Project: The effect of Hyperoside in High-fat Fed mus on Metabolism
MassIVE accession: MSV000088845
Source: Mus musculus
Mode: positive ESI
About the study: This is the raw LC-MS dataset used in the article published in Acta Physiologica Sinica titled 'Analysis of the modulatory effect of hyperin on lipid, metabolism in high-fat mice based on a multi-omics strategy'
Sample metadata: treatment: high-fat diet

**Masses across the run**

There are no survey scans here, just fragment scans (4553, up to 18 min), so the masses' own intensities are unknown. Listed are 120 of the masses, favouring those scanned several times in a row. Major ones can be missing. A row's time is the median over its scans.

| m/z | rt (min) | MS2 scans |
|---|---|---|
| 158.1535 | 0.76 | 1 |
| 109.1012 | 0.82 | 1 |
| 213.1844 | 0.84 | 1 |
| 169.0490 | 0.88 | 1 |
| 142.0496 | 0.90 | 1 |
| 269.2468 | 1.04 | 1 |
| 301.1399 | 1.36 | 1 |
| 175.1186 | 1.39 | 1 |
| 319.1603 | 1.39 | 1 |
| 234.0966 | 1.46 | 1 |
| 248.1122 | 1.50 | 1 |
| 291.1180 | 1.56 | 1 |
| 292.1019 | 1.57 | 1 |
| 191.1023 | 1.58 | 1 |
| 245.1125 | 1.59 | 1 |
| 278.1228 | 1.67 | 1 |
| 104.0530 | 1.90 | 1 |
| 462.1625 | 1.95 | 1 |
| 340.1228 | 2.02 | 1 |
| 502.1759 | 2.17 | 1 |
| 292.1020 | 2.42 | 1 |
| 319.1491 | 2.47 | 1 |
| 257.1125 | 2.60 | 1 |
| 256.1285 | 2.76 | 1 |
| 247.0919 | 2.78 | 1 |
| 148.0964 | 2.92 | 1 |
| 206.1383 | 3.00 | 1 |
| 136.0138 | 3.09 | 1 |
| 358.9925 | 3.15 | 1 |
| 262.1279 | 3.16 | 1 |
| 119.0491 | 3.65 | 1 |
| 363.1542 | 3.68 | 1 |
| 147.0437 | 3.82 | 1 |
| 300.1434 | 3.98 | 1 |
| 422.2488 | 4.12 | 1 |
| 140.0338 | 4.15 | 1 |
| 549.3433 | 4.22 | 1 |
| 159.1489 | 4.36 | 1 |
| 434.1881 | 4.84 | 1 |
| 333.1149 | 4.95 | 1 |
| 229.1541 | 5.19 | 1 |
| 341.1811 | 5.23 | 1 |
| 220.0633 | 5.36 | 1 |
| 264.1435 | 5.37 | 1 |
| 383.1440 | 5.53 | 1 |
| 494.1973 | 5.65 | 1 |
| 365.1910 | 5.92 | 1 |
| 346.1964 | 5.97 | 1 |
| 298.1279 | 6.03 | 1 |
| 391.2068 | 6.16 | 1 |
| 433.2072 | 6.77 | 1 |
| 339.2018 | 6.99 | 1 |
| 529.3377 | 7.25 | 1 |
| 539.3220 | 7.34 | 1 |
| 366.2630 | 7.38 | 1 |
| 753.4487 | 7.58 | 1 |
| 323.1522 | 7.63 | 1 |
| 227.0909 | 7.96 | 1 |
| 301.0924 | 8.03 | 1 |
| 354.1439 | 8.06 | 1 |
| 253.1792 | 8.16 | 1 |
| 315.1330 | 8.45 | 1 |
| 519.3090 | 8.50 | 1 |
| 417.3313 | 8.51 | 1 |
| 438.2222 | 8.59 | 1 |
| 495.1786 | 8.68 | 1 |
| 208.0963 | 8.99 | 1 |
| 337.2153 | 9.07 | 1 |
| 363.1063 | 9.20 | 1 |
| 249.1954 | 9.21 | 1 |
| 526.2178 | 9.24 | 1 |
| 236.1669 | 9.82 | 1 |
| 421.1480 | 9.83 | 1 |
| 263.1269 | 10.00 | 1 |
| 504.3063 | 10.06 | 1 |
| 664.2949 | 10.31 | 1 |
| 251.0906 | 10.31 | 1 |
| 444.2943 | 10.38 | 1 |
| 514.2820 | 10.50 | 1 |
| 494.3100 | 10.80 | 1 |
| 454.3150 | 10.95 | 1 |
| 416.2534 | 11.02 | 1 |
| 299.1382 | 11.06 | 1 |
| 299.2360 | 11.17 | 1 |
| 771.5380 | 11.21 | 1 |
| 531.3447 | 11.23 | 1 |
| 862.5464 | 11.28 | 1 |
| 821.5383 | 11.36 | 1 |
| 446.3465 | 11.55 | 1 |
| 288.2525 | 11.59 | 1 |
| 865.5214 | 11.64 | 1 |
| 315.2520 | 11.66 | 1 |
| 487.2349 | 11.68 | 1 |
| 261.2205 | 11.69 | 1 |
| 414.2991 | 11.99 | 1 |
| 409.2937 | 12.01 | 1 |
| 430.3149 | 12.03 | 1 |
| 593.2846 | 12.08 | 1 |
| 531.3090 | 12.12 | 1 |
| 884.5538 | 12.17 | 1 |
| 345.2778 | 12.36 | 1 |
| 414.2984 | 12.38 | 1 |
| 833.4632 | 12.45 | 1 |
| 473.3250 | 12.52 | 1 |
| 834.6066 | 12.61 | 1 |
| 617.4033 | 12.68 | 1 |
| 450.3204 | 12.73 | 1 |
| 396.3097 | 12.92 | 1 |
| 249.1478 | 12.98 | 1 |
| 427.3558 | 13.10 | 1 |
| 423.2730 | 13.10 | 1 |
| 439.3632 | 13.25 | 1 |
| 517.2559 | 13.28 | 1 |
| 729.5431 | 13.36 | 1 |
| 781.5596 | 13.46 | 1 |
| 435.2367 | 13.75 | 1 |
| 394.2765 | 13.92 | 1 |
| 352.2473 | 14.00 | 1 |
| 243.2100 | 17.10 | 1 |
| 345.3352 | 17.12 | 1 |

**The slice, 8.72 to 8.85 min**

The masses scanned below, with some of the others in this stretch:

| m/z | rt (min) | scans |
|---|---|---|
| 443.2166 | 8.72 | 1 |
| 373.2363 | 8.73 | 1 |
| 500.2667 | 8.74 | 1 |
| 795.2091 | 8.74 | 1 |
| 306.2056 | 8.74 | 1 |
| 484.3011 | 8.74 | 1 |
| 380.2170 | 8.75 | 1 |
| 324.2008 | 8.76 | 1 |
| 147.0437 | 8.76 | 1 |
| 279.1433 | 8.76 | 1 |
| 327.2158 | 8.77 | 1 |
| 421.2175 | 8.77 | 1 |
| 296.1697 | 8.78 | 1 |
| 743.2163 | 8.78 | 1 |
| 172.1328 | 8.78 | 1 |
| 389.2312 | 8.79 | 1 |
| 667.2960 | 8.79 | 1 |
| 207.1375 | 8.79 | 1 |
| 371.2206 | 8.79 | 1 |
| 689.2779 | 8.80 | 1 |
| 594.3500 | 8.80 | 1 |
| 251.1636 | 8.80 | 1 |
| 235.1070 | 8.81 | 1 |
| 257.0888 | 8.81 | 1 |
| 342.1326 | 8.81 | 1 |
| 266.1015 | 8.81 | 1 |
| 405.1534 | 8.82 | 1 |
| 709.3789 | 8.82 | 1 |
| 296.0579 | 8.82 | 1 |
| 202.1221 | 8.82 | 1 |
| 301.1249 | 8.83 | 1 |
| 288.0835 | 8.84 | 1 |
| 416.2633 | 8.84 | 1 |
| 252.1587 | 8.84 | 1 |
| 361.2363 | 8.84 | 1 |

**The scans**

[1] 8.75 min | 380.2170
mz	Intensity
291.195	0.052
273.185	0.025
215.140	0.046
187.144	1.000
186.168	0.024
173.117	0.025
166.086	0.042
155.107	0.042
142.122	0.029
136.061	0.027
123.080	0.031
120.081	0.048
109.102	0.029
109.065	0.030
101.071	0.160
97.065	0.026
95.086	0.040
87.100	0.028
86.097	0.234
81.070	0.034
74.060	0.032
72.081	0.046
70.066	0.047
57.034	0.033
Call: Likely formula C19H29N3O5 ([M+H]+, ion C19H30N3O5+). Class: Polypeptides.
Peak formulas, by exact mass:
291.195: C18H27O3+
215.140: C10H19N2O3+
187.144: C9H19N2O2+
166.086: C9H12NO2+
155.107: C9H15O2+
120.081: C8H10N+
101.071: C4H9N2O+
86.097: C5H12N+
72.081: C4H10N+
70.066: C4H8N+
Possible structures for C19H29N3O5 [M+H]+ (probability):
44% Thr-Ile-Phe, CCC(C)C(NC(=O)C(N)C(C)O)C(=O)NC(Cc1ccccc1)C(=O)O
7% Thr-Leu-Phe, CC(C)CC(NC(=O)C(N)C(C)O)C(=O)NC(Cc1ccccc1)C(=O)O
49% something else

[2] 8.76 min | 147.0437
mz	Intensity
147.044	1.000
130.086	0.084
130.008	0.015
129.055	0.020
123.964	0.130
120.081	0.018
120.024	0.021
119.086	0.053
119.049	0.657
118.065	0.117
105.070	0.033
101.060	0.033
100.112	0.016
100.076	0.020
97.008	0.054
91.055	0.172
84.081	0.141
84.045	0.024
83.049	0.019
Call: Neutral losses: CO to 119.049. Small ions: 91.055 C7H7+, 84.081 C5H10N+. Often a marker: 91.055 (benzyl or tropylium), 84.081 (lysine or pipecolate immonium); isomers are possible. No formula scored well. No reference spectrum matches.

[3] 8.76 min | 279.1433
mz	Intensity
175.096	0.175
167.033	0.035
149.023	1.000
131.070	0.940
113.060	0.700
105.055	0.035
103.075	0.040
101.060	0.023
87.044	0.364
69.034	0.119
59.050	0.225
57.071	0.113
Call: Likely formula C12H22O7 ([M+H]+, ion C12H23O7+).
Peak formulas, by exact mass:
175.096: C8H15O4+
149.023: C8H5O3+
131.070: C6H11O3+
113.060: C6H9O2+
87.044: C4H7O2+
69.034: C4H5O+
59.050: C3H7O+
57.071: C4H9+

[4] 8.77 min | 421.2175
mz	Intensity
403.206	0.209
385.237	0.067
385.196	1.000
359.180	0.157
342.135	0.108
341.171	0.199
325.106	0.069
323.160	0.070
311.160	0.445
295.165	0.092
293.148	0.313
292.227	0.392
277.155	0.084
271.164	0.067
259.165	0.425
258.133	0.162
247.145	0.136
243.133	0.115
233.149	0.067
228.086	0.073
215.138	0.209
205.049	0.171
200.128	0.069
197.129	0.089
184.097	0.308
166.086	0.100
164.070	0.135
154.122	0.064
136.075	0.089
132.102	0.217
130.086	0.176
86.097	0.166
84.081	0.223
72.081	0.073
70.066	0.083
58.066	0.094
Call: Ion formula probably C18H33N2O9+.
Peak formulas, by exact mass:
403.206: C18H31N2O8+
385.196: C18H29N2O7+
359.180: C16H27N2O7+
341.171: C16H25N2O6+
323.160: C16H23N2O5+
311.160: C15H23N2O5+
295.165: C15H23N2O4+
293.148: C15H21N2O4+
277.155: C15H21N2O3+
271.164: C13H23N2O4+
259.165: C12H23N2O4+
258.133: C12H20NO5+
243.133: C11H19N2O4+
233.149: C10H21N2O4+
228.086: C10H14NO5+
215.138: C10H19N2O3+
205.049: C11H9O4+
200.128: C10H18NO3+
184.097: C9H14NO3+
166.086: C9H12NO2+
164.070: C9H10NO2+
154.122: C9H16NO+
136.075: C8H10NO+
132.102: C6H14NO2+
130.086: C6H12NO2+
86.097: C5H12N+
84.081: C5H10N+
72.081: C4H10N+
70.066: C4H8N+
58.066: C3H8N+

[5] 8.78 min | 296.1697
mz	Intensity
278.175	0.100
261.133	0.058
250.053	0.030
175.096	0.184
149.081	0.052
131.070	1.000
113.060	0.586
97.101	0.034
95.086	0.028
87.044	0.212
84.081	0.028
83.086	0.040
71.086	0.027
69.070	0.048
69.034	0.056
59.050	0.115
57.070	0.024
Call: Appears at about the same time as scan 3, and the two masses fit one molecule, C12H22O7, as [M+H]+ there and [M+NH4]+ here. The ion is then C12H26NO7+.
Peak formulas, by exact mass:
261.133: C12H21O6+
175.096: C8H15O4+
149.081: C6H13O4+
131.070: C6H11O3+
113.060: C6H9O2+
87.044: C4H7O2+
83.086: C6H11+
69.070: C5H9+
69.034: C4H5O+
59.050: C3H7O+

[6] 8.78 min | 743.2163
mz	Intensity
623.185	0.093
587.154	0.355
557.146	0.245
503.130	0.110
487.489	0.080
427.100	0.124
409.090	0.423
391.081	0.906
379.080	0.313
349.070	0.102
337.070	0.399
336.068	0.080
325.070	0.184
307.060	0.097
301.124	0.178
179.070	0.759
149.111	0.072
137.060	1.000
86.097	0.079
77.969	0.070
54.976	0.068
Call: Likely formula C36H38O17 ([M+H]+, ion C36H39O17+). Class: Flavonoids.
Peak formulas, by exact mass:
391.081: C22H15O7+
379.080: C21H15O7+
349.070: C20H13O6+
337.070: C19H13O6+
325.070: C18H13O6+
307.060: C18H11O5+
179.070: C10H11O3+
137.060: C8H9O2+
Possible structures for C36H38O17 [M+H]+ (probability):
8% COc1cc(CCC(=O)OC2C(c3c(O)c(C4OC(CO)C(O)C(O)C4O)c(O)c4c(=O)cc(-c5ccc(O)cc5)oc34)OCC(O)C2O)ccc1O (in silico)
5% COc1cc(CCC(=O)OC2C(c3c(O)c(C4OC(CO)C(O)C(O)C4O)c4oc(-c5ccc(O)cc5)cc(=O)c4c3O)OCC(O)C2O)ccc1O (in silico)
87% something else

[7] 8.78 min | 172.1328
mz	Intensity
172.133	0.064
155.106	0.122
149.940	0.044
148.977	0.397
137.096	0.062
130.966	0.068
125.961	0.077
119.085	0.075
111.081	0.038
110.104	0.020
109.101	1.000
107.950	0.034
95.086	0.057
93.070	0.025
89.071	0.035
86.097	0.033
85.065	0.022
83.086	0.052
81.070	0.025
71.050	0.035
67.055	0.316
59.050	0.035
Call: Likely formula C9H14O2 ([M+NH4]+, ion C9H18NO2+).
Peak formulas, by exact mass:
172.133: C9H18NO2+ (precursor)
155.106: C9H15O2+
137.096: C9H13O+
119.085: C9H11+
109.101: C8H13+
95.086: C7H11+
83.086: C6H11+
67.055: C5H7+

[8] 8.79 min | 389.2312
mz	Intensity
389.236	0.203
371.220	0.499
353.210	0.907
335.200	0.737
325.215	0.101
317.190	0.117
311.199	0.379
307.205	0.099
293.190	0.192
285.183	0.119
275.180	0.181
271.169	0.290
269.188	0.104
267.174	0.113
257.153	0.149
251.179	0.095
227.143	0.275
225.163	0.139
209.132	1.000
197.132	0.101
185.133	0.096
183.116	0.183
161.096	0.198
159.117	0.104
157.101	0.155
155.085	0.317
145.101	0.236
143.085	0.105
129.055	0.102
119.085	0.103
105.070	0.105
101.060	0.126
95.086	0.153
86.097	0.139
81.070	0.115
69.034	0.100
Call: Level 4: C23H33O5+.
Peak formulas, by exact mass:
389.236: C23H33O5+ (precursor)
353.210: C23H29O3+
335.200: C23H27O2+
325.215: C22H29O2+
317.190: C23H25O+
311.199: C21H27O2+
307.205: C22H27O+
293.190: C21H25O+
275.180: C21H23+
271.169: C18H23O2+
267.174: C19H23O+
257.153: C17H21O2+
251.179: C19H23+
227.143: C16H19O+
225.163: C17H21+
209.132: C16H17+
197.132: C15H17+
185.133: C14H17+
183.116: C14H15+
161.096: C11H13O+
159.117: C12H15+
157.101: C12H13+
155.085: C12H11+
145.101: C11H13+
143.085: C11H11+
129.055: C6H9O3+
119.085: C9H11+
105.070: C8H9+
101.060: C5H9O2+
95.086: C7H11+
81.070: C6H9+
69.034: C4H5O+

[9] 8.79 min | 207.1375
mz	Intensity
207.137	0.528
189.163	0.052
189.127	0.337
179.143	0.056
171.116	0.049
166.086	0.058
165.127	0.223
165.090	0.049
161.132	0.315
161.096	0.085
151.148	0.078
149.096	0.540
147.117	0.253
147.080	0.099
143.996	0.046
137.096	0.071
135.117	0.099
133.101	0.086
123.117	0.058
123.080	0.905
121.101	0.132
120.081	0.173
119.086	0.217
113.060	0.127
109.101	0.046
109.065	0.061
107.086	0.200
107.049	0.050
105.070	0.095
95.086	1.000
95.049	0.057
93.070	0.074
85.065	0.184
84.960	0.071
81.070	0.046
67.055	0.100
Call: Formula C13H18O2 ([M+H]+), rings plus double bonds: 5. No structure assigned.
Peak formulas, by exact mass:
207.137: C13H19O2+ (precursor)
189.127: C13H17O+
179.143: C12H19O+
171.116: C13H15+
165.127: C11H17O+
165.090: C10H13O2+
161.132: C12H17+
161.096: C11H13O+
151.148: C11H19+
149.096: C10H13O+
147.117: C11H15+
147.080: C10H11O+
137.096: C9H13O+
135.117: C10H15+
133.101: C10H13+
123.117: C9H15+
123.080: C8H11O+
121.101: C9H13+
119.086: C9H11+
113.060: C6H9O2+
109.101: C8H13+
109.065: C7H9O+
107.086: C8H11+
107.049: C7H7O+
105.070: C8H9+
95.086: C7H11+
95.049: C6H7O+
93.070: C7H9+
85.065: C5H9O+
81.070: C6H9+
67.055: C5H7+

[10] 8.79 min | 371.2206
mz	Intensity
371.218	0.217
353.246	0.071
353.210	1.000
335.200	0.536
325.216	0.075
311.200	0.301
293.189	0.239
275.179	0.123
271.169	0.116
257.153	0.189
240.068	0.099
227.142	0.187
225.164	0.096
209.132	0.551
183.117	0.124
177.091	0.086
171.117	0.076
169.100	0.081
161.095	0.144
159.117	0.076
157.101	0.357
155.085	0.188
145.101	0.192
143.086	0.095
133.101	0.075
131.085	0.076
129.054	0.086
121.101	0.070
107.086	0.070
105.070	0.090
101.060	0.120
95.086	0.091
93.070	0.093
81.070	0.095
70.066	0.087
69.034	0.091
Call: Composition C23H31O4+; not identified further. Class: Steroids and steroid derivatives.
Peak formulas, by exact mass:
371.218: C23H31O4+ (precursor)
353.210: C23H29O3+
335.200: C23H27O2+
325.216: C22H29O2+
311.200: C21H27O2+
293.189: C21H25O+
275.179: C21H23+
271.169: C18H23O2+
257.153: C17H21O2+
227.142: C16H19O+
225.164: C17H21+
209.132: C16H17+
183.117: C14H15+
177.091: C11H13O2+
171.117: C13H15+
169.100: C13H13+
161.095: C11H13O+
159.117: C12H15+
157.101: C12H13+
155.085: C12H11+
145.101: C11H13+
143.086: C11H11+
133.101: C10H13+
131.085: C10H11+
129.054: C6H9O3+
121.101: C9H13+
107.086: C8H11+
105.070: C8H9+
101.060: C5H9O2+
95.086: C7H11+
93.070: C7H9+
81.070: C6H9+
69.034: C4H5O+

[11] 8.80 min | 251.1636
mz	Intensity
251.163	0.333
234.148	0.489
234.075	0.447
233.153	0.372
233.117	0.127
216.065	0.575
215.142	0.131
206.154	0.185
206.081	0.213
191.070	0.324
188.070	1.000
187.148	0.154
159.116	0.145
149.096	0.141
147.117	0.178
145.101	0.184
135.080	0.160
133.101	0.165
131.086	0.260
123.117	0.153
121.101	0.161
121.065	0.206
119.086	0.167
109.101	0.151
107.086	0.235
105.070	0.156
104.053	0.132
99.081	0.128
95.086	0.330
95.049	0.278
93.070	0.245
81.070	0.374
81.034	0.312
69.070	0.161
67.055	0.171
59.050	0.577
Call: Composition C15H23O3+; not identified further.
Peak formulas, by exact mass:
251.163: C15H23O3+ (precursor)
233.153: C15H21O2+
215.142: C15H19O+
187.148: C14H19+
159.116: C12H15+
149.096: C10H13O+
147.117: C11H15+
145.101: C11H13+
135.080: C9H11O+
133.101: C10H13+
131.086: C10H11+
123.117: C9H15+
121.101: C9H13+
121.065: C8H9O+
119.086: C9H11+
109.101: C8H13+
107.086: C8H11+
105.070: C8H9+
99.081: C6H11O+
95.086: C7H11+
95.049: C6H7O+
93.070: C7H9+
81.070: C6H9+
81.034: C5H5O+
69.070: C5H9+
67.055: C5H7+
59.050: C3H7O+
Possible structures for C15H22O3 [M+H]+ (probability):
14% C=C(C(=O)O)C1CCC2(C)CCCC(=C)C2C1O
86% something else

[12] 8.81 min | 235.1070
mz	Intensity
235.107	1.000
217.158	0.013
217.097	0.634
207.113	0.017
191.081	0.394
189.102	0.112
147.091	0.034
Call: Tentatively 4-(2-hydroxyethyl)-6,7-dimethyl-1H-quinoxaline-2,3-dione, Cc1cc2[nH]c(=O)c(=O)n(CCO)c2cc1C (C12H14N2O3, [M+H]+).
Peak formulas, by exact mass:
235.107: C12H15N2O3+ (precursor)
217.097: C12H13N2O2+
191.081: C10H11N2O2+
189.102: C11H13N2O+
147.091: C9H11N2+
Possible structures for C12H14N2O3 [M+H]+ (probability):
56% 4-(2-hydroxyethyl)-6,7-dimethyl-1H-quinoxaline-2,3-dione, Cc1cc2[nH]c(=O)c(=O)n(CCO)c2cc1C
44% something else

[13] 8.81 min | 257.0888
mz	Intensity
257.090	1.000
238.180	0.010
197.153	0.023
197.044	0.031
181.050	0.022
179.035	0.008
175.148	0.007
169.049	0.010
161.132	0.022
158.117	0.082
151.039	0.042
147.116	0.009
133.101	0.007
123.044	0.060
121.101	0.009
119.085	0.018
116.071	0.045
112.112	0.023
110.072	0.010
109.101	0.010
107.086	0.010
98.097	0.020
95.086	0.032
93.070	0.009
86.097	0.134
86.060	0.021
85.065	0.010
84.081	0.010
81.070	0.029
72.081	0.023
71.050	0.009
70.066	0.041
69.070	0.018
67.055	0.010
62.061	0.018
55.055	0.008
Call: Comes out with scan 12, and the two masses fit one molecule, C12H14N2O3, as [M+H]+ there and [M+Na]+ here. That would make the ion C12H14N2NaO3+.
Peak formulas, by exact mass:
257.090: C12H14N2NaO3+ (precursor)
197.044: C10H8NNaO2+•
181.050: C10H8NNaO+•
151.039: C8H7O3+
133.101: C10H13+
123.044: C7H7O2+
121.101: C9H13+
119.085: C9H11+
116.071: C5H10NO2+
109.101: C8H13+
107.086: C8H11+
98.097: C6H12N+
95.086: C7H11+
93.070: C7H9+
86.060: C4H8NO+
85.065: C5H9O+
84.081: C5H10N+
81.070: C6H9+
72.081: C4H10N+
71.050: C4H7O+
70.066: C4H8N+
69.070: C5H9+
67.055: C5H7+
62.061: C2H8NO+
55.055: C4H7+

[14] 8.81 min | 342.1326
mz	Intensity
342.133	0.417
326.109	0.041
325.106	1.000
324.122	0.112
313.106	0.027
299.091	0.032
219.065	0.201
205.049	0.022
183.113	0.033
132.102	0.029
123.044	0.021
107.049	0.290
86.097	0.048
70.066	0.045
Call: Composition C19H20NO5+; not identified further.
Peak formulas, by exact mass:
342.133: C19H20NO5+ (precursor)
325.106: C19H17O5+
324.122: C19H18NO4+
219.065: C12H11O4+
107.049: C7H7O+
86.097: C5H12N+
70.066: C4H8N+

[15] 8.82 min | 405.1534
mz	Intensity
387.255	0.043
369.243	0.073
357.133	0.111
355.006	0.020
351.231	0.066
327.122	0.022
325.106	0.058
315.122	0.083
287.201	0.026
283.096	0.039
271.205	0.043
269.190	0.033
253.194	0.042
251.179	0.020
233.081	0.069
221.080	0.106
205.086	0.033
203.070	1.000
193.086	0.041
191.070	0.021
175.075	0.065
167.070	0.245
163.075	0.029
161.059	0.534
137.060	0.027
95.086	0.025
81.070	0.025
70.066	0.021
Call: Composition C21H25O8+; not identified further.
Peak formulas, by exact mass:
357.133: C20H21O6+
325.106: C19H17O5+
315.122: C18H19O5+
233.081: C13H13O4+
221.080: C12H13O4+
203.070: C12H11O3+
193.086: C11H13O3+
175.075: C11H11O2+
167.070: C9H11O3+
161.059: C10H9O2+

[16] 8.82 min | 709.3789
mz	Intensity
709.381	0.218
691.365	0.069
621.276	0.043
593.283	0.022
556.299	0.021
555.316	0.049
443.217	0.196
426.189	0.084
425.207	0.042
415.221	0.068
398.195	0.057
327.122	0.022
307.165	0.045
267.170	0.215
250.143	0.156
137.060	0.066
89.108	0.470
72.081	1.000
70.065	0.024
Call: Small ions: 137.060 C8H9O2+, 89.108 C4H13N2+. No formula scored well. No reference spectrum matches.

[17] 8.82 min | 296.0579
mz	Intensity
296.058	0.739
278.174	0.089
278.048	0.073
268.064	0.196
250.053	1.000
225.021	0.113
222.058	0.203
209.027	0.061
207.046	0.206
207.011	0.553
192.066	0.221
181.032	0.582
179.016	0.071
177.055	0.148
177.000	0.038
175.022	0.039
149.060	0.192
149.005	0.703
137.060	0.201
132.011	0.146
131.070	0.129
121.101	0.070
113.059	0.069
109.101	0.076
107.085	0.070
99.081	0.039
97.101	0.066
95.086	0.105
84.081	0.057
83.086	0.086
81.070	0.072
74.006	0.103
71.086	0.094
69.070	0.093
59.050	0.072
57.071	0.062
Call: Likely formula C13H13NO5S ([M+H]+, ion C13H14NO5S+).
Peak formulas, by exact mass:
296.058: C13H14NO5S+ (precursor)
278.048: C13H12NO4S+
268.064: C12H14NO4S+
250.053: C12H12NO3S+
225.021: C10H9O4S+
222.058: C11H12NO2S+
209.027: C10H9O3S+
207.046: C11H11O2S+
207.011: C10H7O3S+
192.066: C10H10NO3+
181.032: C9H9O2S+
179.016: C9H7O2S+
177.055: C10H9O3+
149.060: C9H9O2+
149.005: C8H5OS+
137.060: C8H9O2+
132.011: C4H6NO2S+
113.059: C6H9O2+
107.085: C8H11+
95.086: C7H11+
84.081: C5H10N+
81.070: C6H9+
74.006: C2H4NS+
69.070: C5H9+
59.050: C3H7O+
57.071: C4H9+

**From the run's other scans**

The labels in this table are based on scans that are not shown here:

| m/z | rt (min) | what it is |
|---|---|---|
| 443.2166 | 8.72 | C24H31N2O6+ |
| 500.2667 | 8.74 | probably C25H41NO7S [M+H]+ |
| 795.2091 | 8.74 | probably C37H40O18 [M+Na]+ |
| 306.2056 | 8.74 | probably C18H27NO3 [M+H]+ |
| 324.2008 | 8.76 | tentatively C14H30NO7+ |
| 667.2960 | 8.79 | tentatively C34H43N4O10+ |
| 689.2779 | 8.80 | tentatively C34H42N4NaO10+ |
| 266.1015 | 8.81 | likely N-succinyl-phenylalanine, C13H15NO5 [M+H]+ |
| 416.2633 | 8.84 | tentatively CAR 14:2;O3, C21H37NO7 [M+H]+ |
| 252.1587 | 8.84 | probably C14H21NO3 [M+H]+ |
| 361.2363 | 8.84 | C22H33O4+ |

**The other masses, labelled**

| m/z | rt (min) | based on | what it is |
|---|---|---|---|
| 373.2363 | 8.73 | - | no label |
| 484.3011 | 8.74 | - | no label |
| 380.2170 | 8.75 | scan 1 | probably C19H29N3O5 [M+H]+ |
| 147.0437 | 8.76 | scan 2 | no label |
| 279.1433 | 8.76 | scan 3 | probably C12H22O7 [M+H]+ |
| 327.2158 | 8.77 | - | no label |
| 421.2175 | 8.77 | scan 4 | tentatively C18H33N2O9+ |
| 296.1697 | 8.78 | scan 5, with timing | probably [M+NH4]+ of the molecule that gives 279.1433 (C12H22O7) |
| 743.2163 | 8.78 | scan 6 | probably C36H38O17 [M+H]+ |
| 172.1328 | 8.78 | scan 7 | probably C9H14O2 [M+NH4]+ |
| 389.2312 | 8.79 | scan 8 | C23H33O5+ |
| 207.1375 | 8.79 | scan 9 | probably C13H18O2 [M+H]+ |
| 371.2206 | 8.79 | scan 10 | C23H31O4+ |
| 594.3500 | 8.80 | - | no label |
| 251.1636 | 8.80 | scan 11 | C15H23O3+ |
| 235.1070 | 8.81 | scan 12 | tentatively 4-(2-hydroxyethyl)-6,7-dimethyl-1H-quinoxaline-2,3-dione, C12H14N2O3 [M+H]+ |
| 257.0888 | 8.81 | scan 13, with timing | probably [M+Na]+ of the molecule that gives 235.1070 (C12H14N2O3) |
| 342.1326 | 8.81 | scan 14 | C19H20NO5+ |
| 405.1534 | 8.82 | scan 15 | C21H25O8+ |
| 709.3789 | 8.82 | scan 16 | no label |
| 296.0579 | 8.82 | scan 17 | probably C13H13NO5S [M+H]+ |
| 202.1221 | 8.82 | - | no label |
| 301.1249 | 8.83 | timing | probably [M+Na]+ of the molecule that gives 279.1433 (C12H22O7) |
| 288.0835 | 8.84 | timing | probably [M+Na]+ of the molecule that gives 266.1015 (likely N-succinyl-phenylalanine) |

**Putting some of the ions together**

- At 8.76 min, 3 masses probably come from one molecule, C12H22O7: 279.1433 [M+H]+, 301.1249 [M+Na]+ and 296.1697 [M+NH4]+.
- At 8.81 min, 2 masses probably come from one molecule, tentatively 4-(2-hydroxyethyl)-6,7-dimethyl-1H-quinoxaline-2,3-dione (C12H14N2O3): 235.1070 [M+H]+ and 257.0888 [M+Na]+.
- At 8.81 min, 2 masses probably come from one molecule, likely N-succinyl-phenylalanine (C13H15NO5): 266.1015 [M+H]+ and 288.0835 [M+Na]+.